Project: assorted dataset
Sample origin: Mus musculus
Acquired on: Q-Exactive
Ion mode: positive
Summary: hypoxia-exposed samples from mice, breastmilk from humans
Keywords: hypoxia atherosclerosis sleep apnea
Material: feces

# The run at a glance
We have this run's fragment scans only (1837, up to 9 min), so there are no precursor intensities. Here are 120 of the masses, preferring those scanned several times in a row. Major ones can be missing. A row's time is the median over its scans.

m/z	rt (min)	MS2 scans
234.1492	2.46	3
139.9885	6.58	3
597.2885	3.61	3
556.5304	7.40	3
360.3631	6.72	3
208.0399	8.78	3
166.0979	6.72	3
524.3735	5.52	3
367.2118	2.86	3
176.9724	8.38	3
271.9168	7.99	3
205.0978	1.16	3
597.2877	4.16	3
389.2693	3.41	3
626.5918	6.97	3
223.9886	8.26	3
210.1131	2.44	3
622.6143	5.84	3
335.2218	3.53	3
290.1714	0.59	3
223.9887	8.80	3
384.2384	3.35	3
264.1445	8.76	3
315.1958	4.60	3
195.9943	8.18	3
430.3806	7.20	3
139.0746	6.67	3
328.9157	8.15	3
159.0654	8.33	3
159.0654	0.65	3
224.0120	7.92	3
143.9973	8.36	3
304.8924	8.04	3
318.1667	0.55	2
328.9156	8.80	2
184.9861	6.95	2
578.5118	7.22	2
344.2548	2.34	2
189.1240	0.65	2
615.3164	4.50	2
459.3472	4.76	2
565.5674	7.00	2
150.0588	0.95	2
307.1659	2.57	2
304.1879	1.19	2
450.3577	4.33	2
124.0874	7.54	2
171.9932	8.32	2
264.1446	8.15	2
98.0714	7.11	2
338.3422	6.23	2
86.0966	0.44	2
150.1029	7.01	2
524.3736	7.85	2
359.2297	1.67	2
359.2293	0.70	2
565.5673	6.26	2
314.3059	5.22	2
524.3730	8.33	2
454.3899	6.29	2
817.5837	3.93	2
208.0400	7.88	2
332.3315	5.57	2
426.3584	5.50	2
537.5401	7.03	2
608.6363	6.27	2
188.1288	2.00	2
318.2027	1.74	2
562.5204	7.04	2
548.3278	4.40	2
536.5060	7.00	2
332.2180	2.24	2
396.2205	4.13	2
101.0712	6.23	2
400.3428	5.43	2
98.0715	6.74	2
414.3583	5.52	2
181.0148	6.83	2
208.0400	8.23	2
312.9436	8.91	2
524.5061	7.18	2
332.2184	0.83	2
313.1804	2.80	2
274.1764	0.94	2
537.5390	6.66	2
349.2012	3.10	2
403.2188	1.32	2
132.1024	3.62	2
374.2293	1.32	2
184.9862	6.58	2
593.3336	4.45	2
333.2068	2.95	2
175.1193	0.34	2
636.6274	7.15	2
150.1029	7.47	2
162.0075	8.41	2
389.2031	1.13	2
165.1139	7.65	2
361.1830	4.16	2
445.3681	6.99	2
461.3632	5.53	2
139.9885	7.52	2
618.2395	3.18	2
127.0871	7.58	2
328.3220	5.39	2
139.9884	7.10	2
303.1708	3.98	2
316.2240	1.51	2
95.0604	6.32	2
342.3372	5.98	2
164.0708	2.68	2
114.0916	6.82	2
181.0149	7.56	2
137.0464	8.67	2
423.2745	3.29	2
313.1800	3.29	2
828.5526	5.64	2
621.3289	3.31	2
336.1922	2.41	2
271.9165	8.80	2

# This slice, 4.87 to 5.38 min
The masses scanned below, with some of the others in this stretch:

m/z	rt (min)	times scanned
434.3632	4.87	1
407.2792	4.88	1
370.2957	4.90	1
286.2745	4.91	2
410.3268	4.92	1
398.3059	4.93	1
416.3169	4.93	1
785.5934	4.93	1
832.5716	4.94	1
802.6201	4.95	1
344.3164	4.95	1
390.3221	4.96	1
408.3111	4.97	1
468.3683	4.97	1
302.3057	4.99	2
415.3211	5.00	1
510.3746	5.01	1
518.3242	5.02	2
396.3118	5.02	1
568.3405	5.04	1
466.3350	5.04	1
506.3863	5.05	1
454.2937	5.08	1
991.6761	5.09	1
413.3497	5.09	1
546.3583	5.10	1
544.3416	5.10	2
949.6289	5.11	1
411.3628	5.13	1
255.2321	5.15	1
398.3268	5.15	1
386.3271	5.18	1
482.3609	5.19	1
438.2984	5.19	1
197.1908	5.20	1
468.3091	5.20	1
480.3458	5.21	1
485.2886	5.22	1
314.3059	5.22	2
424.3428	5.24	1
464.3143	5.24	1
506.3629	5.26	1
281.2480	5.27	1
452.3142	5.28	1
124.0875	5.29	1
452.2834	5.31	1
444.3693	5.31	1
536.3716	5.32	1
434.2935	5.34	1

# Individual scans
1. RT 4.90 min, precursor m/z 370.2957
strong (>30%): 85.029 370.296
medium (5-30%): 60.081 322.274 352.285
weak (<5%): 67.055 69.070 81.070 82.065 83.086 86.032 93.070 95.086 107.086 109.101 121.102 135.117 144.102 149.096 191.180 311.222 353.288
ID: Lipid: CAR 14:1 (C21H39NO4, [M+H]+).
Peak assignments: m/z 60.081 C3H10N+ | m/z 85.029 C4H5O2+ | m/z 95.086 C7H11+ | m/z 322.274 C20H36NO2+ (loss of CH4O2) | m/z 352.285 C21H38NO3+ (loss of H2O) | m/z 370.296 C21H40NO4+ (precursor)

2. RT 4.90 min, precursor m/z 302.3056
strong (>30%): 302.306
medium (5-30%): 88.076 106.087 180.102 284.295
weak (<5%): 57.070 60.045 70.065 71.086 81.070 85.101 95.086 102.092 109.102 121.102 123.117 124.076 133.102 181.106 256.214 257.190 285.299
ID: Composition C18H40NO2+; not identified further. (p = 1.00). Class: Fatty Acyls.
Peak assignments: m/z 57.070 C4H9+ | m/z 71.086 C5H11+ | m/z 81.070 C6H9+ | m/z 85.101 C6H13+ | m/z 95.086 C7H11+ | m/z 109.102 C8H13+ | m/z 121.102 C9H13+ | m/z 123.117 C9H15+ | m/z 284.295 C18H38NO+ (loss of H2O) | m/z 302.306 C18H40NO2+ (precursor)

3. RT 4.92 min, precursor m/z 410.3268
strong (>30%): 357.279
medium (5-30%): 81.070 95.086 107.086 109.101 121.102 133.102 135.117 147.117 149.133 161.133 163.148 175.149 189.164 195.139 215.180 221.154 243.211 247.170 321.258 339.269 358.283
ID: Deoxycholic acid, C24H40O4, [M+NH4]+, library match (level 2). SMILES CC(CCC(=O)O)C1CCC2C3CCC4CC(O)CCC4(C)C3CC(O)C12C Alternative with the same formula: ChenoDeoxyCholic acid (CC(CCC(=O)O)C1CCC2C3C(O)CC4CC(O)CCC4(C)C3CCC12C). (Lipids and lipid-like molecules / Steroids and steroid derivatives).
Peak assignments: m/z 81.070 C6H9+ | m/z 95.086 C7H11+ | m/z 107.086 C8H11+ | m/z 109.101 C8H13+ | m/z 121.102 C9H13+ | m/z 133.102 C10H13+ | m/z 135.117 C10H15+ | m/z 147.117 C11H15+ | m/z 149.133 C11H17+ | m/z 161.133 C12H17+ | m/z 163.148 C12H19+ | m/z 175.149 C13H19+ | m/z 189.164 C14H21+ | m/z 195.139 C12H19O2+ | m/z 215.180 C16H23+ | m/z 221.154 C14H21O2+ (loss of C10H23NO2) | m/z 321.258 C24H33+ | m/z 339.269 C24H35O+ | m/z 357.279 C24H37O2+ (loss of 2 H2O + NH3)

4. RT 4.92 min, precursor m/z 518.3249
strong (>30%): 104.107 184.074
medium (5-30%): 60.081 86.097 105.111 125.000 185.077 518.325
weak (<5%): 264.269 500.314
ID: lysophosphatidylcholine; LPC 18:3; C26H48NO7P; [M+H]+.
Peak assignments: m/z 60.081 C3H10N+ | m/z 86.097 C5H12N+ | m/z 104.107 C5H14NO+ | m/z 125.000 C2H6O4P+ | m/z 184.074 C5H15NO4P+ | m/z 518.325 C26H49NO7P+ (precursor)

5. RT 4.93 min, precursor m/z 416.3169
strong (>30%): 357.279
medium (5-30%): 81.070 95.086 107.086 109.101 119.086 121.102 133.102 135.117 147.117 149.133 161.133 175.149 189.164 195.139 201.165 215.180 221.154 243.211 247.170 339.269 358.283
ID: Composition C26H42NO3+; not identified further. (p = 0.92). Class: Steroids and steroid derivatives.
Peak assignments: m/z 81.070 C6H9+ | m/z 95.086 C7H11+ | m/z 107.086 C8H11+ | m/z 109.101 C8H13+ | m/z 119.086 C9H11+ | m/z 121.102 C9H13+ | m/z 133.102 C10H13+ | m/z 135.117 C10H15+ | m/z 147.117 C11H15+ | m/z 149.133 C11H17+ | m/z 161.133 C12H17+ | m/z 175.149 C13H19+ | m/z 189.164 C14H21+ | m/z 195.139 C12H19O2+ | m/z 201.165 C15H21+ | m/z 215.180 C16H23+ | m/z 221.154 C14H21O2+ (loss of C12H21NO) | m/z 243.211 C18H27+ (loss of C8H15NO3) | m/z 247.170 C16H23O2+ (loss of C10H19NO) | m/z 339.269 C24H35O+ (loss of C2H7NO2) | m/z 357.279 C24H37O2+ (loss of C2H5NO)

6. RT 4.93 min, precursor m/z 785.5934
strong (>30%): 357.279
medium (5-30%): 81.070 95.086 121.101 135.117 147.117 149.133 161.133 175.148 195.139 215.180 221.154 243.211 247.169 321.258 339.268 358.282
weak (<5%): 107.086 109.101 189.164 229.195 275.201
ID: Appears at about the same time as scan 3, and the two masses fit one molecule, C24H40O4, as [M+NH4]+ there and [2M+H]+ here. The ion is then C48H81O8+.
Peak assignments: m/z 81.070 C6H9+ | m/z 95.086 C7H11+ | m/z 107.086 C8H11+ | m/z 109.101 C8H13+ | m/z 121.101 C9H13+ | m/z 135.117 C10H15+ | m/z 147.117 C11H15+ | m/z 149.133 C11H17+ | m/z 161.133 C12H17+ | m/z 175.148 C13H19+ | m/z 189.164 C14H21+ | m/z 195.139 C12H19O2+ | m/z 215.180 C16H23+ | m/z 221.154 C14H21O2+ | m/z 229.195 C17H25+ | m/z 243.211 C18H27+ | m/z 247.169 C16H23O2+ | m/z 275.201 C18H27O2+ | m/z 321.258 C24H33+ | m/z 339.268 C24H35O+ | m/z 357.279 C24H37O2+

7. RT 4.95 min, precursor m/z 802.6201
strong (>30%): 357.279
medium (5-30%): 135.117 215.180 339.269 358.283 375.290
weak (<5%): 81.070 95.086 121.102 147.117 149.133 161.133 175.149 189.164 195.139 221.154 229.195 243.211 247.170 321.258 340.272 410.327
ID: Comes out with scan 3, and together they fit one molecule, C24H40O4, as [M+NH4]+ there and [2M+NH4]+ here. The ion is then C48H84NO8+.
Peak assignments: m/z 135.117 C10H15+ | m/z 195.139 C12H19O2+ | m/z 215.180 C16H23+ | m/z 221.154 C14H21O2+ | m/z 243.211 C18H27+ | m/z 321.258 C24H33+ | m/z 339.269 C24H35O+ | m/z 357.279 C24H37O2+ | m/z 375.290 C24H39O3+ | m/z 410.327 C24H44NO4+

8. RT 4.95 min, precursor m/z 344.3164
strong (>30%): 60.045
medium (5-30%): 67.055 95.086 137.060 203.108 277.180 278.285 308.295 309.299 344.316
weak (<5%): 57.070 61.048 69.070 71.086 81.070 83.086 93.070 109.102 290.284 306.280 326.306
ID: Likely formula C20H41NO3 ([M+H]+, ion C20H42NO3+). (p = 0.95).
Peak assignments: m/z 60.045 C2H6NO+ | m/z 67.055 C5H7+ | m/z 81.070 C6H9+ | m/z 95.086 C7H11+ | m/z 278.285 C19H36N+ | m/z 308.295 C20H38NO+ (loss of 2 H2O) | m/z 326.306 C20H40NO2+ (loss of H2O) | m/z 344.316 C20H42NO3+ (precursor)

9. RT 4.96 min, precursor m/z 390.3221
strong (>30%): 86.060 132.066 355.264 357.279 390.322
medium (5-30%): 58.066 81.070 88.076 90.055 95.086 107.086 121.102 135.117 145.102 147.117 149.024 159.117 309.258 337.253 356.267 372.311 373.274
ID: Likely formula C21H43NO5 ([M+H]+, ion C21H44NO5+). (p = 0.73).
Peak assignments: m/z 58.066 C3H8N+ | m/z 81.070 C6H9+ | m/z 86.060 C4H8NO+ | m/z 88.076 C4H10NO+ | m/z 90.055 C3H8NO2+ | m/z 95.086 C7H11+ | m/z 107.086 C8H11+ | m/z 121.102 C9H13+ | m/z 132.066 C5H10NO3+ | m/z 135.117 C10H15+ | m/z 145.102 C11H13+ | m/z 147.117 C11H15+ | m/z 159.117 C12H15+ | m/z 372.311 C21H42NO4+ (loss of H2O) | m/z 390.322 C21H44NO5+ (precursor)

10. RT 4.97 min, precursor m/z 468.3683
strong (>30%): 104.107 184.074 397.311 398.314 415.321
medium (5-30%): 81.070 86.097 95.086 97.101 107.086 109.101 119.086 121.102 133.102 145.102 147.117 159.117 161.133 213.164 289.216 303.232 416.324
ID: Small ions: 161.133 C12H17+, 159.117 C12H15+, 147.117 C11H15+, 145.102 C11H13+, 133.102 C10H13+, 121.102 C9H13+, 119.086 C9H11+, 109.101 C8H13+, 107.086 C8H11+, 104.107 C5H14NO+, 97.101 C7H13+, 95.086 C7H11+, 86.097 C5H12N+, 81.070 C6H9+.

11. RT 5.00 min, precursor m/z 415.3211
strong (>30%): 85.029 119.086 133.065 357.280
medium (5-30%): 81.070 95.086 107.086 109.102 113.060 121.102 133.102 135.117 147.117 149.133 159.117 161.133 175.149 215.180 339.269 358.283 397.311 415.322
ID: Composition C27H43O3+; not identified further. (p = 0.93). Class: Steroids and steroid derivatives. This scan alone may not settle the call.
Peak assignments: m/z 81.070 C6H9+ | m/z 85.029 C4H5O2+ | m/z 95.086 C7H11+ | m/z 107.086 C8H11+ | m/z 109.102 C8H13+ | m/z 113.060 C6H9O2+ | m/z 119.086 C9H11+ | m/z 121.102 C9H13+ | m/z 133.065 C9H9O+ | m/z 133.102 C10H13+ | m/z 135.117 C10H15+ | m/z 147.117 C11H15+ | m/z 149.133 C11H17+ | m/z 159.117 C12H15+ | m/z 161.133 C12H17+ | m/z 175.149 C13H19+ | m/z 215.180 C16H23+ | m/z 339.269 C24H35O+ (loss of C3H8O2) | m/z 357.280 C24H37O2+ (loss of C3H6O) | m/z 397.311 C27H41O2+ (loss of H2O) | m/z 415.322 C27H43O3+ (precursor)

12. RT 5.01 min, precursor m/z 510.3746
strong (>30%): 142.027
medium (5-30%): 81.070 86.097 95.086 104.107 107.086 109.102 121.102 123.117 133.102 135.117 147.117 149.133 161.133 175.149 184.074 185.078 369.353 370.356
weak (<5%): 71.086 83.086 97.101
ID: Formula only (level 4): C31H53NOS, [M+Na]+.
Peak assignments: m/z 71.086 C5H11+ | m/z 81.070 C6H9+ | m/z 83.086 C6H11+ | m/z 86.097 C5H12N+ | m/z 95.086 C7H11+ | m/z 97.101 C7H13+ | m/z 104.107 C5H14NO+ | m/z 107.086 C8H11+ | m/z 109.102 C8H13+ | m/z 121.102 C9H13+ | m/z 123.117 C9H15+ | m/z 133.102 C10H13+ | m/z 135.117 C10H15+ | m/z 142.027 C7H5NNaO+ | m/z 147.117 C11H15+ | m/z 149.133 C11H17+ | m/z 161.133 C12H17+ | m/z 175.149 C13H19+ | m/z 369.353 C27H45+ (loss of C4H8NNaOS)

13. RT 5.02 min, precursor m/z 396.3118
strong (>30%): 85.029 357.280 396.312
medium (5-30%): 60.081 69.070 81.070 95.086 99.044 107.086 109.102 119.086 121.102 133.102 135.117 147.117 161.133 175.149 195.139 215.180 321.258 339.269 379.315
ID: Composition C23H42NO4+; not identified further. (p = 1.00). Class: Fatty Acyls.
Peak assignments: m/z 60.081 C3H10N+ | m/z 69.070 C5H9+ | m/z 81.070 C6H9+ | m/z 85.029 C4H5O2+ | m/z 95.086 C7H11+ | m/z 99.044 C5H7O2+ | m/z 107.086 C8H11+ | m/z 109.102 C8H13+ | m/z 119.086 C9H11+ | m/z 121.102 C9H13+ | m/z 133.102 C10H13+ | m/z 135.117 C10H15+ | m/z 147.117 C11H15+ | m/z 161.133 C12H17+ | m/z 175.149 C13H19+ | m/z 195.139 C12H19O2+ | m/z 215.180 C16H23+ | m/z 396.312 C23H42NO4+ (precursor)

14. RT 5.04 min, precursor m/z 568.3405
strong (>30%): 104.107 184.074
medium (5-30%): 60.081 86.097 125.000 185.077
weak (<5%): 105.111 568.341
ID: Lipid: LPC 22:6 (C30H50NO7P, [M+H]+).
Peak assignments: m/z 60.081 C3H10N+ | m/z 86.097 C5H12N+ | m/z 104.107 C5H14NO+ | m/z 125.000 C2H6O4P+ | m/z 184.074 C5H15NO4P+ | m/z 568.341 C30H51NO7P+ (precursor)

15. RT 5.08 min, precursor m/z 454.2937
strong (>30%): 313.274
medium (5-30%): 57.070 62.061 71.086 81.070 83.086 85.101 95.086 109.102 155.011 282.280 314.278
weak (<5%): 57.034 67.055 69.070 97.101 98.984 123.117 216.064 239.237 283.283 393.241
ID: lysophosphatidylethanolamine; LPE 16:0; C21H44NO7P; [M+H]+.
Peak assignments: m/z 57.070 C4H9+ | m/z 62.061 C2H8NO+ | m/z 71.086 C5H11+ | m/z 81.070 C6H9+ | m/z 83.086 C6H11+ | m/z 85.101 C6H13+ | m/z 95.086 C7H11+ | m/z 109.102 C8H13+ | m/z 155.011 C3H8O5P+ | m/z 282.280 C18H36NO+ (loss of C3H9O6P) | m/z 313.274 C19H37O3+ (loss of C2H8NO4P)

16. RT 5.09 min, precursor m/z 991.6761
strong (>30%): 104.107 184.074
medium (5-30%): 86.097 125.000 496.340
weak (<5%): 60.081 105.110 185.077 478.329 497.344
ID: Composition C48H101N2O14P2+; not identified further. (p = 0.98). Class: Glycerophospholipids.
Peak assignments: m/z 60.081 C3H10N+ | m/z 86.097 C5H12N+ | m/z 104.107 C5H14NO+ | m/z 125.000 C2H6O4P+ | m/z 184.074 C5H15NO4P+ | m/z 496.340 C24H51NO7P+

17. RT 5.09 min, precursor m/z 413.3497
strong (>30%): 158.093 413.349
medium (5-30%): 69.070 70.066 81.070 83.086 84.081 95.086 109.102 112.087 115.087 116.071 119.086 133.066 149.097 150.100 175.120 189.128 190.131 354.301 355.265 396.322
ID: Likely formula C22H44N4O3 ([M+H]+, ion C22H45N4O3+). (p = 0.97). Class: Carboxylic acids and derivatives.
Peak assignments: m/z 69.070 C5H9+ | m/z 70.066 C4H8N+ | m/z 81.070 C6H9+ | m/z 83.086 C6H11+ | m/z 84.081 C5H10N+ | m/z 95.086 C7H11+ | m/z 109.102 C8H13+ | m/z 112.087 C5H10N3+ | m/z 115.087 C5H11N2O+ | m/z 116.071 C5H10NO2+ | m/z 119.086 C9H11+ | m/z 133.066 C9H9O+ | m/z 149.097 C10H13O+ | m/z 158.093 C6H12N3O2+ | m/z 175.120 C6H15N4O2+ | m/z 189.128 C13H17O+ | m/z 354.301 C21H40NO3+ (loss of CH5N3) | m/z 396.322 C22H42N3O3+ (loss of NH3) | m/z 413.349 C22H45N4O3+ (precursor)

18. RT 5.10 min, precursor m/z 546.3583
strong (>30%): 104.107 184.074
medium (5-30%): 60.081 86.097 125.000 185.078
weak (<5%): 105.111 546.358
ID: Level 3: LPC 20:3 | C28H52NO7P | [M+H]+.
Peak assignments: m/z 60.081 C3H10N+ | m/z 86.097 C5H12N+ | m/z 104.107 C5H14NO+ | m/z 125.000 C2H6O4P+ | m/z 184.074 C5H15NO4P+ | m/z 546.358 C28H53NO7P+ (precursor)

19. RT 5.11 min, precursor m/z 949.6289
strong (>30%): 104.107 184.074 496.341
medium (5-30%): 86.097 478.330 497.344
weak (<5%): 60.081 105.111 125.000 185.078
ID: Small ions: 104.107 C5H14NO+, 86.097 C5H12N+.

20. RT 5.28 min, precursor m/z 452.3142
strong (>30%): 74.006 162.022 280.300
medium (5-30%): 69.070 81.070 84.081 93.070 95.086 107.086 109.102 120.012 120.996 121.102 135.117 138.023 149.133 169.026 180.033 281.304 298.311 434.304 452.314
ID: Best ion formula, uncertain: C22H47NO6P+. (p = 0.88). Class: Glycerophospholipids.
Peak assignments: m/z 69.070 C5H9+ | m/z 81.070 C6H9+ | m/z 84.081 C5H10N+ | m/z 93.070 C7H9+ | m/z 95.086 C7H11+ | m/z 107.086 C8H11+ | m/z 109.102 C8H13+ | m/z 121.102 C9H13+ | m/z 135.117 C10H15+ | m/z 149.133 C11H17+ | m/z 169.026 C4H10O5P+ | m/z 280.300 C19H38N+ (loss of C3H9O6P) | m/z 298.311 C19H40NO+ (loss of C3H7O5P) | m/z 434.304 C22H45NO5P+ (loss of H2O) | m/z 452.314 C22H47NO6P+ (precursor)

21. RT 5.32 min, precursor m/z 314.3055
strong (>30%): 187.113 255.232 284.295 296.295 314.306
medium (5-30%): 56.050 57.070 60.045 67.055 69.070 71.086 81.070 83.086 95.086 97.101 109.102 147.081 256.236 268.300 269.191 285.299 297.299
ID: Composition C19H40NO2+; not identified further. (p = 0.97).
Peak assignments: m/z 56.050 C3H6N+ | m/z 57.070 C4H9+ | m/z 60.045 C2H6NO+ | m/z 67.055 C5H7+ | m/z 69.070 C5H9+ | m/z 71.086 C5H11+ | m/z 81.070 C6H9+ | m/z 83.086 C6H11+ | m/z 95.086 C7H11+ | m/z 97.101 C7H13+ | m/z 109.102 C8H13+ | m/z 255.232 C16H31O2+ (loss of C3H9N) | m/z 268.300 C18H38N+ (loss of CH2O2) | m/z 284.295 C18H38NO+ (loss of CH2O) | m/z 296.295 C19H38NO+ (loss of H2O) | m/z 314.306 C19H40NO2+ (precursor)

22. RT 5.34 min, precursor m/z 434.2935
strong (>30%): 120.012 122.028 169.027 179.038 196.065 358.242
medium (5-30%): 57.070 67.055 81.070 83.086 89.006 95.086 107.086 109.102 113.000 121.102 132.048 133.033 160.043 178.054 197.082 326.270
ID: [M+H]+ of C22H43NO5S; a weak lead is CCCCCCCCCCCCCCCC(=O)NC(CSCC(O)CO)C(=O)O or something close to it. (p = 0.55). Class: Carboxylic acids and derivatives.
Peak assignments: m/z 57.070 C4H9+ | m/z 67.055 C5H7+ | m/z 81.070 C6H9+ | m/z 83.086 C6H11+ | m/z 89.006 C3H5OS+ | m/z 95.086 C7H11+ | m/z 107.086 C8H11+ | m/z 109.102 C8H13+ | m/z 120.012 C3H6NO2S+ | m/z 121.102 C9H13+ | m/z 122.028 C3H8NO2S+ | m/z 132.048 C5H10NOS+ | m/z 133.033 C5H9O2S+ | m/z 160.043 C6H10NO2S+ | m/z 178.054 C6H12NO3S+ | m/z 179.038 C6H11O4S+ | m/z 196.065 C6H14NO4S+ | m/z 197.082 C10H13O4+ | m/z 326.270 C19H36NO3+ (loss of C3H8O2S) | m/z 358.242 C19H36NO3S+ (loss of C3H8O2)

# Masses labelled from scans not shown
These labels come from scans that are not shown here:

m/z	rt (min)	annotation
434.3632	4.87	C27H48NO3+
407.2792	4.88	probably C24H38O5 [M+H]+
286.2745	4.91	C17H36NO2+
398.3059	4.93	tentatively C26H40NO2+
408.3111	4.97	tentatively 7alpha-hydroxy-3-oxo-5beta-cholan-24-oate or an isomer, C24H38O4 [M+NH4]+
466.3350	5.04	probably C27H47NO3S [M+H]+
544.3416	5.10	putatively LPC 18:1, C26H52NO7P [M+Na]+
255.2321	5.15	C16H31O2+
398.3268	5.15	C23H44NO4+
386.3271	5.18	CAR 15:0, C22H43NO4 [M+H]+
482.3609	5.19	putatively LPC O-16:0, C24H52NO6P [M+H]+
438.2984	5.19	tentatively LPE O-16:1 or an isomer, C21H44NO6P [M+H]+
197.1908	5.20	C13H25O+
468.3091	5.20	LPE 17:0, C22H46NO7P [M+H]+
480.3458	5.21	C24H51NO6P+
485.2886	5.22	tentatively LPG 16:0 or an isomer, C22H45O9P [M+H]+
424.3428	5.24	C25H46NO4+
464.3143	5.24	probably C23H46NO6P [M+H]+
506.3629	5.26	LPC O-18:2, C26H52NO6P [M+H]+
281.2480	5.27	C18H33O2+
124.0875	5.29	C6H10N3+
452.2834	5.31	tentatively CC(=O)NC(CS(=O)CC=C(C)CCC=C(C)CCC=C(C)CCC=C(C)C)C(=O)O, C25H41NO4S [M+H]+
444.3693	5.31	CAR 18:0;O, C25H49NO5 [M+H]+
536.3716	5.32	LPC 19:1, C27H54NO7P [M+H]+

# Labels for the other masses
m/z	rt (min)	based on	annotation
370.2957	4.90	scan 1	CAR 14:1, C21H39NO4 [M+H]+
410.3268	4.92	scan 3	putatively Deoxycholic acid or an isomer, C24H40O4 [M+NH4]+
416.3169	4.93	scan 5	C26H42NO3+
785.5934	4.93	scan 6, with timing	probably [2M+H]+ of the molecule that gives 410.3268 (putatively Deoxycholic acid or an isomer)
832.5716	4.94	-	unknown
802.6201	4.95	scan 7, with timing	probably [2M+NH4]+ of the molecule that gives 410.3268 (putatively Deoxycholic acid or an isomer)
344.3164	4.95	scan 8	probably C20H41NO3 [M+H]+
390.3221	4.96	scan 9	probably C21H43NO5 [M+H]+
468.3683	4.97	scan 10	unknown
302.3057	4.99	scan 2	C18H40NO2+
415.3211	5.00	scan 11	probably C27H43O3+
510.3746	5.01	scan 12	probably C31H53NOS [M+Na]+
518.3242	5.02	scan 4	LPC 18:3, C26H48NO7P [M+H]+
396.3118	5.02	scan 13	C23H42NO4+
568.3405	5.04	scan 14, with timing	LPC 22:6, C30H50NO7P [M+H]+, though it may just be [M+Na]+ of the molecule that gives 546.3583 (LPC 20:3)
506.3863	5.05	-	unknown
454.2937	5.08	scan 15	LPE 16:0, C21H44NO7P [M+H]+
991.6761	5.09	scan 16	C48H101N2O14P2+
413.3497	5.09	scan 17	probably C22H44N4O3 [M+H]+
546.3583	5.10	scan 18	LPC 20:3, C28H52NO7P [M+H]+
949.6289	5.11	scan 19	unknown
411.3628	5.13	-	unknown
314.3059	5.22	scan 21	C19H40NO2+
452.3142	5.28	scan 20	tentatively C22H47NO6P+
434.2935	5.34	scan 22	tentatively CCCCCCCCCCCCCCCC(=O)NC(CSCC(O)CO)C(=O)O or an isomer, C22H43NO5S [M+H]+

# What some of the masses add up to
- At 4.92 min, 3 masses probably come from one molecule, putatively Deoxycholic acid or an isomer (C24H40O4): 410.3268 [M+NH4]+, 785.5934 [2M+H]+ and 802.6201 [2M+NH4]+.